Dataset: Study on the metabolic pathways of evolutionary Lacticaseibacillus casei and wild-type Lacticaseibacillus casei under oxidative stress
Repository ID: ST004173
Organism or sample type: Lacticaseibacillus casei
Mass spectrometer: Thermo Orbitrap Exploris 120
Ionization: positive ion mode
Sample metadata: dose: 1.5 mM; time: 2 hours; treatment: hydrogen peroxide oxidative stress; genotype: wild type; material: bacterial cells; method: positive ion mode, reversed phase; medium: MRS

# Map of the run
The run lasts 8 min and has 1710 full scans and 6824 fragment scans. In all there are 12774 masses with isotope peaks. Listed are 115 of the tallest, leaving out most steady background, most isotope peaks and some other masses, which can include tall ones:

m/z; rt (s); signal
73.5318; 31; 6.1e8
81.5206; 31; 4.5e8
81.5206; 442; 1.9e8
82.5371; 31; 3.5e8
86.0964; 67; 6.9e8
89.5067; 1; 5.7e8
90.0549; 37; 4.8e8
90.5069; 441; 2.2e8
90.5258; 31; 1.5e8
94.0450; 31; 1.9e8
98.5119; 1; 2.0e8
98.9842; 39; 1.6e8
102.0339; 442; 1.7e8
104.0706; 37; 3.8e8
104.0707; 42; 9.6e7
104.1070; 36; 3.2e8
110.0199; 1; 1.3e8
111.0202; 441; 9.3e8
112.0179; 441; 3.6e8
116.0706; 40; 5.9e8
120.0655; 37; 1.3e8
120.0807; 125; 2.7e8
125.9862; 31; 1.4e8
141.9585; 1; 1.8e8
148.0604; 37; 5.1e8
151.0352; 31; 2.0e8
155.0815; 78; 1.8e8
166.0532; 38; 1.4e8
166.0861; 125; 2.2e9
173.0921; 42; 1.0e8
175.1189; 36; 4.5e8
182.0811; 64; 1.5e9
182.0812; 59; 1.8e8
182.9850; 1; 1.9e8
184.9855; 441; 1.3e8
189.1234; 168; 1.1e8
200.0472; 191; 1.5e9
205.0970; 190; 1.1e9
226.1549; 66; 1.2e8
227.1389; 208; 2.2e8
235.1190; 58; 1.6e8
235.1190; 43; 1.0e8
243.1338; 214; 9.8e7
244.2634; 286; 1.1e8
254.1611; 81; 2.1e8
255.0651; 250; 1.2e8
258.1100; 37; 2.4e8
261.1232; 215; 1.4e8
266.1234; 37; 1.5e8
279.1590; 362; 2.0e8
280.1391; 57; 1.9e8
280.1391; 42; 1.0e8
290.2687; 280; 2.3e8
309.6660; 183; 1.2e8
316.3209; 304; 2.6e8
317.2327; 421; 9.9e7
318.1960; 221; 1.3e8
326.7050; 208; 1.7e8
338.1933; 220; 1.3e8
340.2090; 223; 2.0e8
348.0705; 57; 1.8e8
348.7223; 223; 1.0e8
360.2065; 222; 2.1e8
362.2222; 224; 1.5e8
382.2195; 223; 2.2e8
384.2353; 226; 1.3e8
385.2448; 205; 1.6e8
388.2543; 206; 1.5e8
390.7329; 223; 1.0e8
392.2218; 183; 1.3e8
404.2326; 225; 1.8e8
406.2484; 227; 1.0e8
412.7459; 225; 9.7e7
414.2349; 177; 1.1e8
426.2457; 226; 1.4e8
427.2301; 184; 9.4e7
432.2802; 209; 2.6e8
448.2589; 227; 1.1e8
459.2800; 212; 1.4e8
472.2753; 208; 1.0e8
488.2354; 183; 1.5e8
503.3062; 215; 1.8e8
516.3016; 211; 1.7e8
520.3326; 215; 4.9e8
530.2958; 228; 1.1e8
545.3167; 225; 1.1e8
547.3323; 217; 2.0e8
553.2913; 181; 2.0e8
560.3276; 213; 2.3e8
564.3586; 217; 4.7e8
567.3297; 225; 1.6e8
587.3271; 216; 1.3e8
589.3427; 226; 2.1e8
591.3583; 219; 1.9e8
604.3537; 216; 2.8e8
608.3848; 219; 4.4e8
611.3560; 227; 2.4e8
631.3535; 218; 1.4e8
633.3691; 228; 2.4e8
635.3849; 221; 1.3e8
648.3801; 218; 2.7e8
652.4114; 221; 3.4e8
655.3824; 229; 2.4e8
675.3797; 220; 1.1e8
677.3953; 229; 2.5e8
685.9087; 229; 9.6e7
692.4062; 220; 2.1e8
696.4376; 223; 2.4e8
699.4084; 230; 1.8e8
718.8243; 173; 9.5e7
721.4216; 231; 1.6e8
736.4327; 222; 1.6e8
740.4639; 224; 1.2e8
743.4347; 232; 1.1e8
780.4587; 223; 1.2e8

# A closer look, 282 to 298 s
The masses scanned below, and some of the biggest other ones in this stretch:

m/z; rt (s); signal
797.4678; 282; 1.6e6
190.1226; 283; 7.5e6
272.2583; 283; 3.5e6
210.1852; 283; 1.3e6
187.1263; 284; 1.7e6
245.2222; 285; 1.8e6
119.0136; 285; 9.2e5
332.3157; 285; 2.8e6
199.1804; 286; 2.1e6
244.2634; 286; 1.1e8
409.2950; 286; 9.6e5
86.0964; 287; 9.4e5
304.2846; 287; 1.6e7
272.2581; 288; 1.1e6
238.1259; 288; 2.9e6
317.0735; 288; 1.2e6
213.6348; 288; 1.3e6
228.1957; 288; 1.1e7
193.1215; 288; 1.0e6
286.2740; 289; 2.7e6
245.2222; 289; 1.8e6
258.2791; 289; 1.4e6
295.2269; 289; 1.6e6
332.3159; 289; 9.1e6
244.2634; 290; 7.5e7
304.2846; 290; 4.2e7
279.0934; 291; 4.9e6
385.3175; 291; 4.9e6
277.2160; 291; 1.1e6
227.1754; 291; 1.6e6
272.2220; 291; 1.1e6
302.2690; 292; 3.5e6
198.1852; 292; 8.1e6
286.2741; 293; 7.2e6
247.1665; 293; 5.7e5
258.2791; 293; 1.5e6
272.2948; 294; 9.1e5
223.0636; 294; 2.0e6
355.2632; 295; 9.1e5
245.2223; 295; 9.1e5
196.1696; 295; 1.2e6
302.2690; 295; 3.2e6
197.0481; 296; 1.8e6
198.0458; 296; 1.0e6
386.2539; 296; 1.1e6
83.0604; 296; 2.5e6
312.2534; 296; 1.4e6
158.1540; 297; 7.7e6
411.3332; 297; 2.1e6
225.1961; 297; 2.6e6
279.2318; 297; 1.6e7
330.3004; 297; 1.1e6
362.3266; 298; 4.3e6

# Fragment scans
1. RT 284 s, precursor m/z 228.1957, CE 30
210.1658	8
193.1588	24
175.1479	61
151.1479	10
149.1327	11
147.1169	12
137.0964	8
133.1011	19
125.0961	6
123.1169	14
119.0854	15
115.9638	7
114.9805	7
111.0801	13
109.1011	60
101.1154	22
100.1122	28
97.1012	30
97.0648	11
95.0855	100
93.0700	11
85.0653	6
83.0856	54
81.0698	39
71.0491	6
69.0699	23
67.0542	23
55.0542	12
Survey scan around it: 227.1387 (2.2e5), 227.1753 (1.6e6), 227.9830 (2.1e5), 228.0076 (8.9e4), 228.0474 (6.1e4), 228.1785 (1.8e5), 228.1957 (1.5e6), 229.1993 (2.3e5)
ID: Ion formula C13H26NO2+; adduct and structure open. Likely class: Fatty Acyls.
Annotated peaks: m/z 55.0542 C4H7+; m/z 67.0542 C5H7+; m/z 69.0699 C5H9+; m/z 71.0491 C4H7O+; m/z 81.0698 C6H9+; m/z 83.0856 C6H11+; m/z 85.0653 C5H9O+; m/z 93.0700 C7H9+; m/z 95.0855 C7H11+; m/z 97.0648 C6H9O+; m/z 97.1012 C7H13+; m/z 100.1122 C6H14N+; m/z 109.1011 C8H13+; m/z 111.0801 C7H11O+; m/z 119.0854 C9H11+; m/z 123.1169 C9H15+; m/z 125.0961 C8H13O+; m/z 133.1011 C10H13+; m/z 147.1169 C11H15+; m/z 149.1327 C11H17+; m/z 151.1479 C11H19+ (C2H7NO2 lost); m/z 175.1479 C13H19+ (2 H2O + NH3 lost); m/z 193.1588 C13H21O+ (H2O + NH3 lost)

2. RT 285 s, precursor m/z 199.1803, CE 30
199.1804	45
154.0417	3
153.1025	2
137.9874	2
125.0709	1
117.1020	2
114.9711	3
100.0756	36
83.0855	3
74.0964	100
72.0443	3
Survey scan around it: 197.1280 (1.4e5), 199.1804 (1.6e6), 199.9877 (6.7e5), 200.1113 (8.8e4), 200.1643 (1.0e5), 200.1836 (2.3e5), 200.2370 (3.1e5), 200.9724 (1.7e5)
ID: C11H23N2O+; most likely C11H22N2O as [M+H]+. No structure assigned.
Annotated peaks: m/z 74.0964 C4H12N+; m/z 100.0756 C5H10NO+ (C6H13N lost); m/z 199.1804 C11H23N2O+ precursor
Ranked candidates for C11H22N2O [M+H]+: 3-cyclohexyl-1,1-diethylurea, CCN(CC)C(=O)NC1CCCCC1, p=0.20; other, p=0.80

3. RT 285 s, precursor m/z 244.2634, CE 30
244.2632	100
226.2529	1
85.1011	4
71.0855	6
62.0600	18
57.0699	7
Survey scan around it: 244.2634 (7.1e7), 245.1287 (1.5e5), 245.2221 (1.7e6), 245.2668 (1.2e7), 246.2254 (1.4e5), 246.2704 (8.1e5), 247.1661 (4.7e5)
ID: C15H34NO+; most likely C15H33NO as [M+H]+. No structure assigned.
Annotated peaks: m/z 57.0699 C4H9+; m/z 62.0600 C2H8NO+; m/z 71.0855 C5H11+; m/z 85.1011 C6H13+; m/z 244.2632 C15H34NO+ precursor
Ranked candidates for C15H33NO [M+H]+: 2-(tridecan-2-ylamino)ethanol, CCCCCCCCCCCC(C)NCCO, p=0.16; other, p=0.84

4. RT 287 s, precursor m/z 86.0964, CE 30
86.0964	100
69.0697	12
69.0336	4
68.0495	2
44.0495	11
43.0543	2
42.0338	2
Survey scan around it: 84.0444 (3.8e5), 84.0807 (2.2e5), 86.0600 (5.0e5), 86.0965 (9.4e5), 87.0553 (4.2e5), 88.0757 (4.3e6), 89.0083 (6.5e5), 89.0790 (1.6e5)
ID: Ion formula C5H12N+; adduct and structure open.
Annotated peaks: m/z 42.0338 C2H4N+ (C3H8 lost); m/z 43.0543 C3H7+ (C2H5N lost); m/z 44.0495 C2H6N+ (C3H6 lost); m/z 69.0697 C5H9+ (NH3 lost); m/z 86.0964 C5H12N+ precursor

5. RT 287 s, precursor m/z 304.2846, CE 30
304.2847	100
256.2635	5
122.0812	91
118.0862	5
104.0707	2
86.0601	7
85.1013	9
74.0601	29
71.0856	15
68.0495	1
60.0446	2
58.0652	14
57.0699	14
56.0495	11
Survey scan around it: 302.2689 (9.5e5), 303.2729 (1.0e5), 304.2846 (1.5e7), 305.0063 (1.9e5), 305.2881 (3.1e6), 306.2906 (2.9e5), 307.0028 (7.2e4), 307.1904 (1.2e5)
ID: Ion formula C17H38NO3+; adduct and structure open.
Annotated peaks: m/z 56.0495 C3H6N+; m/z 57.0699 C4H9+; m/z 58.0652 C3H8N+; m/z 71.0856 C5H11+; m/z 74.0601 C3H8NO+; m/z 85.1013 C6H13+; m/z 86.0601 C4H8NO+; m/z 118.0862 C5H12NO2+; m/z 122.0812 C4H12NO3+; m/z 256.2635 C16H34NO+ (CH4O2 lost); m/z 304.2847 C17H38NO3+ precursor

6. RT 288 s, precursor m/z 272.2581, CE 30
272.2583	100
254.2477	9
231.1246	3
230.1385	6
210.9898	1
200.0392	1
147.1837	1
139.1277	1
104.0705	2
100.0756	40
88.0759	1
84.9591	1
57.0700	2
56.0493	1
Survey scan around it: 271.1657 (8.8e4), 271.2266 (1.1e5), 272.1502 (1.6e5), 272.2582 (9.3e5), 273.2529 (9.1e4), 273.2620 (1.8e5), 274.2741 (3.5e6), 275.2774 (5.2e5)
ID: C16H34NO2+; most likely C16H33NO2 as [M+H]+. No structure assigned.
Annotated peaks: m/z 57.0700 C4H9+; m/z 100.0756 C5H10NO+; m/z 104.0705 C4H10NO2+; m/z 254.2477 C16H32NO+ (H2O lost); m/z 272.2583 C16H34NO2+ precursor
Ranked candidates for C16H33NO2 [M+H]+: 4-dodecyl-4-oxidomorpholin-4-ium, CCCCCCCCCCCC[N+]1([O-])CCOCC1, p=0.23; other, p=0.77

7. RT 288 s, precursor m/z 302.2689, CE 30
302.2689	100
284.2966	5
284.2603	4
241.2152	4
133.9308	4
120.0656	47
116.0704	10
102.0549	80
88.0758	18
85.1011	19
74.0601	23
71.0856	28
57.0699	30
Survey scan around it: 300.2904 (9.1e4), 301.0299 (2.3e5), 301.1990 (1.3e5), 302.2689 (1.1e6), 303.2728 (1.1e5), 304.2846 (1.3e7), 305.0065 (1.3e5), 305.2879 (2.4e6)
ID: C17H36NO3+; most likely C17H35NO3 as [M+H]+. No structure assigned.
Annotated peaks: m/z 57.0699 C4H9+; m/z 71.0856 C5H11+; m/z 74.0601 C3H8NO+; m/z 85.1011 C6H13+; m/z 88.0758 C4H10NO+; m/z 102.0549 C4H8NO2+; m/z 116.0704 C5H10NO2+; m/z 120.0656 C4H10NO3+; m/z 241.2152 C15H29O2+ (C2H7NO lost); m/z 302.2689 C17H36NO3+ precursor

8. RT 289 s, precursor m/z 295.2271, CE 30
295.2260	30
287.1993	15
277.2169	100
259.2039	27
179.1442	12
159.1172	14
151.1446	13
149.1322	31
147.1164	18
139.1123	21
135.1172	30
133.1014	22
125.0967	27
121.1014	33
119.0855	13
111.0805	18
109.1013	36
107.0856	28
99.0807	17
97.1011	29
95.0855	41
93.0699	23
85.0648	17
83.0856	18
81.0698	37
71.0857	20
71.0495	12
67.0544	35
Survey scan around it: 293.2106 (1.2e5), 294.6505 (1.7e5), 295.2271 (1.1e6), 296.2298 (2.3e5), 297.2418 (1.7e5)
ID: Ion formula C18H31O3+; adduct and structure open.
Annotated peaks: m/z 67.0544 C5H7+; m/z 71.0495 C4H7O+; m/z 71.0857 C5H11+; m/z 81.0698 C6H9+; m/z 83.0856 C6H11+; m/z 85.0648 C5H9O+; m/z 93.0699 C7H9+; m/z 95.0855 C7H11+; m/z 97.1011 C7H13+; m/z 99.0807 C6H11O+; m/z 107.0856 C8H11+; m/z 109.1013 C8H13+; m/z 111.0805 C7H11O+; m/z 119.0855 C9H11+; m/z 121.1014 C9H13+; m/z 125.0967 C8H13O+; m/z 133.1014 C10H13+; m/z 135.1172 C10H15+; m/z 139.1123 C9H15O+; m/z 147.1164 C11H15+; m/z 149.1322 C11H17+; m/z 159.1172 C12H15+; m/z 277.2169 C18H29O2+ (H2O lost); m/z 295.2260 C18H31O3+ precursor

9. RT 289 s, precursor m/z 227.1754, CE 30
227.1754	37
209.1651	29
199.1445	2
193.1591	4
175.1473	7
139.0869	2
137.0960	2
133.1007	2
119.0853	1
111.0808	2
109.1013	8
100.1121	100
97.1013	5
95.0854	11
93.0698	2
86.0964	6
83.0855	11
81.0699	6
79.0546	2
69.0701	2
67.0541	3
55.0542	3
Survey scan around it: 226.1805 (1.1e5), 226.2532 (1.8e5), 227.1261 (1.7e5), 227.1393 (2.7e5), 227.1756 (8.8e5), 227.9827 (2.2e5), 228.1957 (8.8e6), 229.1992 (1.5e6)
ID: Ion formula C12H23N2O2+; adduct and structure open.
Annotated peaks: m/z 81.0699 C6H9+; m/z 83.0855 C6H11+; m/z 86.0964 C5H12N+; m/z 95.0854 C7H11+; m/z 97.1013 C7H13+; m/z 100.1121 C6H14N+; m/z 109.1013 C8H13+; m/z 209.1651 C12H21N2O+ (H2O lost); m/z 227.1754 C12H23N2O2+ precursor

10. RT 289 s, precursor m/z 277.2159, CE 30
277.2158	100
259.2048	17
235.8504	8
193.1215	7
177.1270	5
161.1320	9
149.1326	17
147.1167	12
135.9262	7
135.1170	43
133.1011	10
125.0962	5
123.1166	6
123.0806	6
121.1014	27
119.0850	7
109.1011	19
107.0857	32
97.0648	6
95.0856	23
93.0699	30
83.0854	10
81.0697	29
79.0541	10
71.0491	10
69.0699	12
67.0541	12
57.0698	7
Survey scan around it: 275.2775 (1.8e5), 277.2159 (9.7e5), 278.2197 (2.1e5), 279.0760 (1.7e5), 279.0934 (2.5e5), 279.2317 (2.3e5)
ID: Ion formula C18H29O2+; adduct and structure open. Likely class: Fatty Acyls.
Annotated peaks: m/z 57.0698 C4H9+; m/z 67.0541 C5H7+; m/z 69.0699 C5H9+; m/z 71.0491 C4H7O+; m/z 79.0541 C6H7+; m/z 81.0697 C6H9+; m/z 83.0854 C6H11+; m/z 93.0699 C7H9+; m/z 95.0856 C7H11+; m/z 97.0648 C6H9O+; m/z 107.0857 C8H11+; m/z 109.1011 C8H13+; m/z 119.0850 C9H11+; m/z 121.1014 C9H13+; m/z 123.0806 C8H11O+; m/z 123.1166 C9H15+; m/z 125.0962 C8H13O+; m/z 133.1011 C10H13+; m/z 135.1170 C10H15+; m/z 147.1167 C11H15+; m/z 149.1326 C11H17+; m/z 161.1320 C12H17+; m/z 177.1270 C12H17O+; m/z 193.1215 C12H17O2+ (C6H12 lost); m/z 259.2048 C18H27O+ (H2O lost); m/z 277.2158 C18H29O2+ precursor

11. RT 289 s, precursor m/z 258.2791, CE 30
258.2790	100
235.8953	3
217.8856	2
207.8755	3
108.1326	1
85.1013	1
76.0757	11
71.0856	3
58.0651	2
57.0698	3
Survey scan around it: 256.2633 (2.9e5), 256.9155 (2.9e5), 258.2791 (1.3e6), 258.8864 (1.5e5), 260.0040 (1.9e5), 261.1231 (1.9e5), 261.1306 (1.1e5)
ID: Ion formula C16H36NO+; adduct and structure open.
Annotated peaks: m/z 57.0698 C4H9+; m/z 58.0651 C3H8N+; m/z 71.0856 C5H11+; m/z 76.0757 C3H10NO+; m/z 85.1013 C6H13+; m/z 258.2790 C16H36NO+ precursor

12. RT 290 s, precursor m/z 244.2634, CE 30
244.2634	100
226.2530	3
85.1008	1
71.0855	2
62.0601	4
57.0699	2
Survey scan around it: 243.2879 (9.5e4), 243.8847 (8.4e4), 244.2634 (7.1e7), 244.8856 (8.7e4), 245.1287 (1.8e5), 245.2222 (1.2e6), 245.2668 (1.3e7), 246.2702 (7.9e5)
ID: C15H34NO+; most likely C15H33NO as [M+H]+. No structure assigned.
Annotated peaks: m/z 57.0699 C4H9+; m/z 62.0601 C2H8NO+; m/z 71.0855 C5H11+; m/z 85.1008 C6H13+; m/z 226.2530 C15H32N+ (H2O lost); m/z 244.2634 C15H34NO+ precursor
Ranked candidates for C15H33NO [M+H]+: 2-(tridecan-2-ylamino)ethanol, CCCCCCCCCCCC(C)NCCO, p=0.15; other, p=0.85

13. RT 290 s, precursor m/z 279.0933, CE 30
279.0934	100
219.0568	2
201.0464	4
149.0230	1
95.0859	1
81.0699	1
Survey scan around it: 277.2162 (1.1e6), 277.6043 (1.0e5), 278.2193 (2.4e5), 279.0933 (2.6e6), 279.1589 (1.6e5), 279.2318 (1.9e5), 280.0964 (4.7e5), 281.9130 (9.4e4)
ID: Best structure, with high confidence: Triphenylphosphine oxide, O=P(c1ccccc1)(c1ccccc1)c1ccccc1 (C18H15OP, [M+H]+).
Annotated peaks: m/z 201.0464 C12H10OP+ (*P(=O)(c1ccccc1)c1ccccc1); m/z 279.0934 C18H16OP+ precursor
Ranked candidates for C18H15OP [M+H]+: Triphenylphosphine oxide, O=P(c1ccccc1)(c1ccccc1)c1ccccc1, p=0.96; other, p=0.04

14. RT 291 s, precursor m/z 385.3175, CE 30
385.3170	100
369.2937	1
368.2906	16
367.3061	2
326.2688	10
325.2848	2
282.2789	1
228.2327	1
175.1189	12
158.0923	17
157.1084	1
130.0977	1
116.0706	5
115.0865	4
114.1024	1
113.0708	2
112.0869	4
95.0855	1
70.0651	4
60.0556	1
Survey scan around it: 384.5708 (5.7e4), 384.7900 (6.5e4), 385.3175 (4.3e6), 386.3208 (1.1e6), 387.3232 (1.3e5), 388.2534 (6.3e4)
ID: C20H41N4O3+; most likely C20H40N4O3 as [M+H]+. No structure assigned. Likely class: Carboxylic acids and derivatives.
Annotated peaks: m/z 70.0651 C4H8N+; m/z 112.0869 C5H10N3+; m/z 113.0708 C5H9N2O+; m/z 114.1024 C5H12N3+; m/z 115.0865 C5H11N2O+; m/z 116.0706 C5H10NO2+; m/z 130.0977 C5H12N3O+; m/z 157.1084 C6H13N4O+; m/z 158.0923 C6H12N3O2+; m/z 175.1189 C6H15N4O2+; m/z 228.2327 C14H30NO+; m/z 325.2848 C19H37N2O2+ (CH4N2O lost); m/z 326.2688 C19H36NO3+ (CH5N3 lost); m/z 367.3061 C20H39N4O2+ (H2O lost); m/z 368.2906 C20H38N3O3+ (NH3 lost); m/z 385.3170 C20H41N4O3+ precursor
Ranked candidates for C20H40N4O3 [M+H]+: C14:0 N-Acyl Arginine, CCCCCCCCCCCCCC(=O)NC(CCCN=C(N)N)C(=O)O, p=0.21; other, p=0.79

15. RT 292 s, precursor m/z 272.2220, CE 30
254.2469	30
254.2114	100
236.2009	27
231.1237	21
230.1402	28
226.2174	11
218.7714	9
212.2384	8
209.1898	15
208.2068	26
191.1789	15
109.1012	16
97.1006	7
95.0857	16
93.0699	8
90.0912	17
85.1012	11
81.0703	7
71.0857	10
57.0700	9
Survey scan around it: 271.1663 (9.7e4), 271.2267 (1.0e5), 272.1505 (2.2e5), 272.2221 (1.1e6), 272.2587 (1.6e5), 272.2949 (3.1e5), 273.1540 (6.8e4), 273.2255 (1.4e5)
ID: C15H30NO3+; most likely C15H29NO3 as [M+H]+. No structure assigned.
Annotated peaks: m/z 57.0700 C4H9+; m/z 71.0857 C5H11+; m/z 81.0703 C6H9+; m/z 85.1012 C6H13+; m/z 90.0912 C4H12NO+; m/z 93.0699 C7H9+; m/z 95.0857 C7H11+; m/z 97.1006 C7H13+; m/z 109.1012 C8H13+; m/z 191.1789 C14H23+; m/z 208.2068 C14H26N+ (CH2O2 + H2O lost); m/z 209.1898 C14H25O+ (CH5NO2 lost); m/z 226.2174 C14H28NO+ (CH2O2 lost); m/z 236.2009 C15H26NO+ (2 H2O lost); m/z 254.2114 C15H28NO2+ (H2O lost)

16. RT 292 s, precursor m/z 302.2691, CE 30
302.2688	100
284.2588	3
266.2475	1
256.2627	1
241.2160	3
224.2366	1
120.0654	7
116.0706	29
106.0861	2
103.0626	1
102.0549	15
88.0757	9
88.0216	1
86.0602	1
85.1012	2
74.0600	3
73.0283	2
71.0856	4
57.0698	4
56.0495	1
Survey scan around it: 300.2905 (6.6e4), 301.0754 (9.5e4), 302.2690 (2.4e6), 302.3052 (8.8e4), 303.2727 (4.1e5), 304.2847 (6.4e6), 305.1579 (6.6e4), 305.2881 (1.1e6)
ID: C17H36NO3+; most likely C17H35NO3 as [M+H]+. No structure assigned.
Annotated peaks: m/z 57.0698 C4H9+; m/z 71.0856 C5H11+; m/z 73.0283 C3H5O2+; m/z 74.0600 C3H8NO+; m/z 85.1012 C6H13+; m/z 88.0757 C4H10NO+; m/z 102.0549 C4H8NO2+; m/z 106.0861 C4H12NO2+; m/z 116.0706 C5H10NO2+; m/z 120.0654 C4H10NO3+; m/z 241.2160 C15H29O2+ (C2H7NO lost); m/z 256.2627 C16H34NO+ (CH2O2 lost); m/z 284.2588 C17H34NO2+ (H2O lost); m/z 302.2688 C17H36NO3+ precursor
Ranked candidates for C17H35NO3 [M+H]+: CCCCCCCCCCCCCNC(C(=O)O)C(C)O, p=0.16; N,N-bis(2-hydroxyethyl)tridecanamide, CCCCCCCCCCCCC(=O)N(CCO)CCO, p=0.06; other, p=0.78

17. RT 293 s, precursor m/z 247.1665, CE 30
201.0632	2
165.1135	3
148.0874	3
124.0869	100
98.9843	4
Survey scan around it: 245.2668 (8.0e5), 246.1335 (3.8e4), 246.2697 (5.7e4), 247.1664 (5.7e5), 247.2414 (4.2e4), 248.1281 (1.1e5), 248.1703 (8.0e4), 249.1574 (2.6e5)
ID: Ion formula C12H19N6+; adduct and structure open.
Annotated peaks: m/z 124.0869 C6H10N3+

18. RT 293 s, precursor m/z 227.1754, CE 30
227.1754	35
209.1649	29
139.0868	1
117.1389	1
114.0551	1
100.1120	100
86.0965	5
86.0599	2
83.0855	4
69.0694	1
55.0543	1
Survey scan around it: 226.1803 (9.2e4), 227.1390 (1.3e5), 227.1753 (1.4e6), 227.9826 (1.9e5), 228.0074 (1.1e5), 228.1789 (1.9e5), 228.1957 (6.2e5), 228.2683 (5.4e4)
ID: Ion formula C12H23N2O2+; adduct and structure open.
Annotated peaks: m/z 86.0965 C5H12N+; m/z 100.1120 C6H14N+; m/z 209.1649 C12H21N2O+ (H2O lost); m/z 227.1754 C12H23N2O2+ precursor

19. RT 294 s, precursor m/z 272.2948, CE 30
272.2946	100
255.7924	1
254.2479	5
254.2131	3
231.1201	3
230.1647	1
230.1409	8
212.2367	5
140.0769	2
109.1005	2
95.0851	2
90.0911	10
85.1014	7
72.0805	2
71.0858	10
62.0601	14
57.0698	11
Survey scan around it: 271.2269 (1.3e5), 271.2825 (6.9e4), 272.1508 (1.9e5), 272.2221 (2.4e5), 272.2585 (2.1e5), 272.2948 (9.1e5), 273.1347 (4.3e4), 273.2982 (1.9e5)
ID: C17H38NO+; most likely C17H37NO as [M+H]+. No structure assigned.
Annotated peaks: m/z 57.0698 C4H9+; m/z 62.0601 C2H8NO+; m/z 71.0858 C5H11+; m/z 72.0805 C4H10N+; m/z 85.1014 C6H13+; m/z 90.0911 C4H12NO+; m/z 95.0851 C7H11+; m/z 109.1005 C8H13+; m/z 212.2367 C14H30N+ (C3H8O lost); m/z 272.2946 C17H38NO+ precursor
Ranked candidates for C17H37NO [M+H]+: CCCCCCCCCCCCCC(C)NCCO (in silico), p=0.17; other, p=0.83

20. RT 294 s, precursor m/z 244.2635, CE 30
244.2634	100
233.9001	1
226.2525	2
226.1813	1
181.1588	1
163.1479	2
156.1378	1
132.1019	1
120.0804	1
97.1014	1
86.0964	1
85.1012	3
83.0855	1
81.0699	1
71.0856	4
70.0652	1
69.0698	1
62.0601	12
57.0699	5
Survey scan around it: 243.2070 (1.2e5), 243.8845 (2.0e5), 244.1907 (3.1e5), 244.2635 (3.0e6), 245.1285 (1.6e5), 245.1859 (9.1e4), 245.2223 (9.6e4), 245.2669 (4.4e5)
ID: C15H34NO+; most likely C15H33NO as [M+H]+. No structure assigned.
Annotated peaks: m/z 57.0699 C4H9+; m/z 62.0601 C2H8NO+; m/z 69.0698 C5H9+; m/z 70.0652 C4H8N+; m/z 71.0856 C5H11+; m/z 81.0699 C6H9+; m/z 83.0855 C6H11+; m/z 85.1012 C6H13+; m/z 86.0964 C5H12N+; m/z 97.1014 C7H13+; m/z 226.2525 C15H32N+ (H2O lost); m/z 244.2634 C15H34NO+ precursor
Ranked candidates for C15H33NO [M+H]+: 2-(tridecan-2-ylamino)ethanol, CCCCCCCCCCCC(C)NCCO, p=0.15; other, p=0.85

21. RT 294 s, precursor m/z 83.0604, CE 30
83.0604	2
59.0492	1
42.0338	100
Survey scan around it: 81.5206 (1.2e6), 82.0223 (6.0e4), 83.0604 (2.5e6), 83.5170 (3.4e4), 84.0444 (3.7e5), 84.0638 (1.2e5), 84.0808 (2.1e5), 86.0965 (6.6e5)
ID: Ion formula C4H7N2+; adduct and structure open. Possibly formed in the source.
Annotated peaks: m/z 42.0338 C2H4N+ (C2H3N lost); m/z 83.0604 C4H7N2+ precursor

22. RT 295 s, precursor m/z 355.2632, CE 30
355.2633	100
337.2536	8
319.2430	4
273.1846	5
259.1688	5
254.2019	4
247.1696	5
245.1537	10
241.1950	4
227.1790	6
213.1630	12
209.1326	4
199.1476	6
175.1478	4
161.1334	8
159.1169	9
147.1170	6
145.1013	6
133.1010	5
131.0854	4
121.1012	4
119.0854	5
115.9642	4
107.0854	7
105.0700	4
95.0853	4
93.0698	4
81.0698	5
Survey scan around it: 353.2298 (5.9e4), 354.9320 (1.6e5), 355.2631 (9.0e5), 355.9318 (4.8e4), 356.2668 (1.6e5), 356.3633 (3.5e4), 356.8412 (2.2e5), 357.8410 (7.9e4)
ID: Ion formula C24H35O2+; adduct and structure open. Likely class: Steroids and steroid derivatives.
Annotated peaks: m/z 81.0698 C6H9+; m/z 93.0698 C7H9+; m/z 95.0853 C7H11+; m/z 105.0700 C8H9+; m/z 107.0854 C8H11+; m/z 119.0854 C9H11+; m/z 121.1012 C9H13+; m/z 131.0854 C10H11+; m/z 133.1010 C10H13+; m/z 145.1013 C11H13+; m/z 147.1170 C11H15+; m/z 159.1169 C12H15+; m/z 161.1334 C12H17+; m/z 175.1478 C13H19+; m/z 199.1476 C15H19+; m/z 209.1326 C16H17+; m/z 213.1630 C16H21+; m/z 227.1790 C17H23+; m/z 241.1950 C18H25+; m/z 245.1537 C16H21O2+; m/z 247.1696 C16H23O2+; m/z 254.2019 C19H26+•; m/z 259.1688 C17H23O2+ (C7H12 lost); m/z 273.1846 C18H25O2+ (C6H10 lost); m/z 355.2633 C24H35O2+ precursor

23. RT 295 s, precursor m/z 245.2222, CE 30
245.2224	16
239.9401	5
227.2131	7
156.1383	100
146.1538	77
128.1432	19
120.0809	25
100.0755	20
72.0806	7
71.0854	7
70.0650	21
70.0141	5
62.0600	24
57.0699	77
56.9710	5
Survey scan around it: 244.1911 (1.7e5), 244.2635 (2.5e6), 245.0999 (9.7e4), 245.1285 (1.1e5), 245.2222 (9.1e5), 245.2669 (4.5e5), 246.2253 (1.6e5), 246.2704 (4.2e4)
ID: Tentative composition C13H29N2O2+.
Annotated peaks: m/z 57.0699 C4H9+; m/z 62.0600 C2H8NO+; m/z 70.0650 C4H8N+; m/z 71.0854 C5H11+; m/z 72.0806 C4H10N+; m/z 100.0755 C5H10NO+; m/z 120.0809 C8H10N+; m/z 128.1432 C8H18N+; m/z 146.1538 C8H20NO+ (C5H9NO lost); m/z 156.1383 C9H18NO+ (C4H11NO lost); m/z 245.2224 C13H29N2O2+ precursor
Ranked candidates for C13H28N2O2 [M+H]+: 2-amino-N-hexyl-N-(2-hydroxyethyl)-3-methylbutanamide, CCCCCCN(CCO)C(=O)C(N)C(C)C, p=0.15; other, p=0.85

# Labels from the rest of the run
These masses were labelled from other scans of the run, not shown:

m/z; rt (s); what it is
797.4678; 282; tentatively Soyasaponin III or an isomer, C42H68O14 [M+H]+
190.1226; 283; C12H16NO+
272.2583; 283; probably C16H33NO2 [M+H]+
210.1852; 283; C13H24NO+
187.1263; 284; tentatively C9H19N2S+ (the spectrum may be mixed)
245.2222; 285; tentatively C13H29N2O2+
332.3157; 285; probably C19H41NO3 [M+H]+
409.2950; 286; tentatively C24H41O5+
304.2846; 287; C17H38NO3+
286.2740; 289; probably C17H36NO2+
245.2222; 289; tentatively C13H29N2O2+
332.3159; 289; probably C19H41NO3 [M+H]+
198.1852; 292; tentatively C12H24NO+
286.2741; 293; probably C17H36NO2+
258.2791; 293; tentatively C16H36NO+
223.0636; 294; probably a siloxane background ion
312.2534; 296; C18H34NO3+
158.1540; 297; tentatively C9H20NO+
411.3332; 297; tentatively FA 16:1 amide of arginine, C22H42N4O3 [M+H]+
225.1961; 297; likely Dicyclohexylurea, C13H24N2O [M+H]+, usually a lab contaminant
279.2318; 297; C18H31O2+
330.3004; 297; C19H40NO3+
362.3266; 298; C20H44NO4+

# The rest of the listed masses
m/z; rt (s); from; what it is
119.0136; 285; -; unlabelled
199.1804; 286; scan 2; probably C11H22N2O [M+H]+
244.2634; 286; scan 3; probably C15H33NO [M+H]+
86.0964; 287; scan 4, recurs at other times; C5H12N+ (perhaps background, or a peak's tail)
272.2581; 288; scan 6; probably C16H33NO2 [M+H]+
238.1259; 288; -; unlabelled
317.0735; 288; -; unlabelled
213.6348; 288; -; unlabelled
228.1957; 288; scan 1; C13H26NO2+
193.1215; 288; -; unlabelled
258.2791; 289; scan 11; C16H36NO+
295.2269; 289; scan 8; C18H31O3+
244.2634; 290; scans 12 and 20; probably C15H33NO [M+H]+
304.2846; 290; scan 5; C17H38NO3+
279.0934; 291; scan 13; Triphenylphosphine oxide, C18H15OP [M+H]+, usually a lab contaminant
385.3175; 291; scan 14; probably C20H40N4O3 [M+H]+
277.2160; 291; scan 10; C18H29O2+
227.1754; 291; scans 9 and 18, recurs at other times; C12H23N2O2+ (perhaps background, or a peak's tail)
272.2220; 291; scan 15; probably C15H29NO3 [M+H]+
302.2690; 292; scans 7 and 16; probably C17H35NO3 [M+H]+
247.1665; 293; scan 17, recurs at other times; C12H19N6+ (perhaps background, or a peak's tail)
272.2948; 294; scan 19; probably C17H37NO [M+H]+
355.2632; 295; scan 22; C24H35O2+
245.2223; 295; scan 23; tentatively C13H29N2O2+
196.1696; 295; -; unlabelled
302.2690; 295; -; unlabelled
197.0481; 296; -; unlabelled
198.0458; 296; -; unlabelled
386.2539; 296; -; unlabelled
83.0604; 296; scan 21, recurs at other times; C4H7N2+ (perhaps background, or a peak's tail)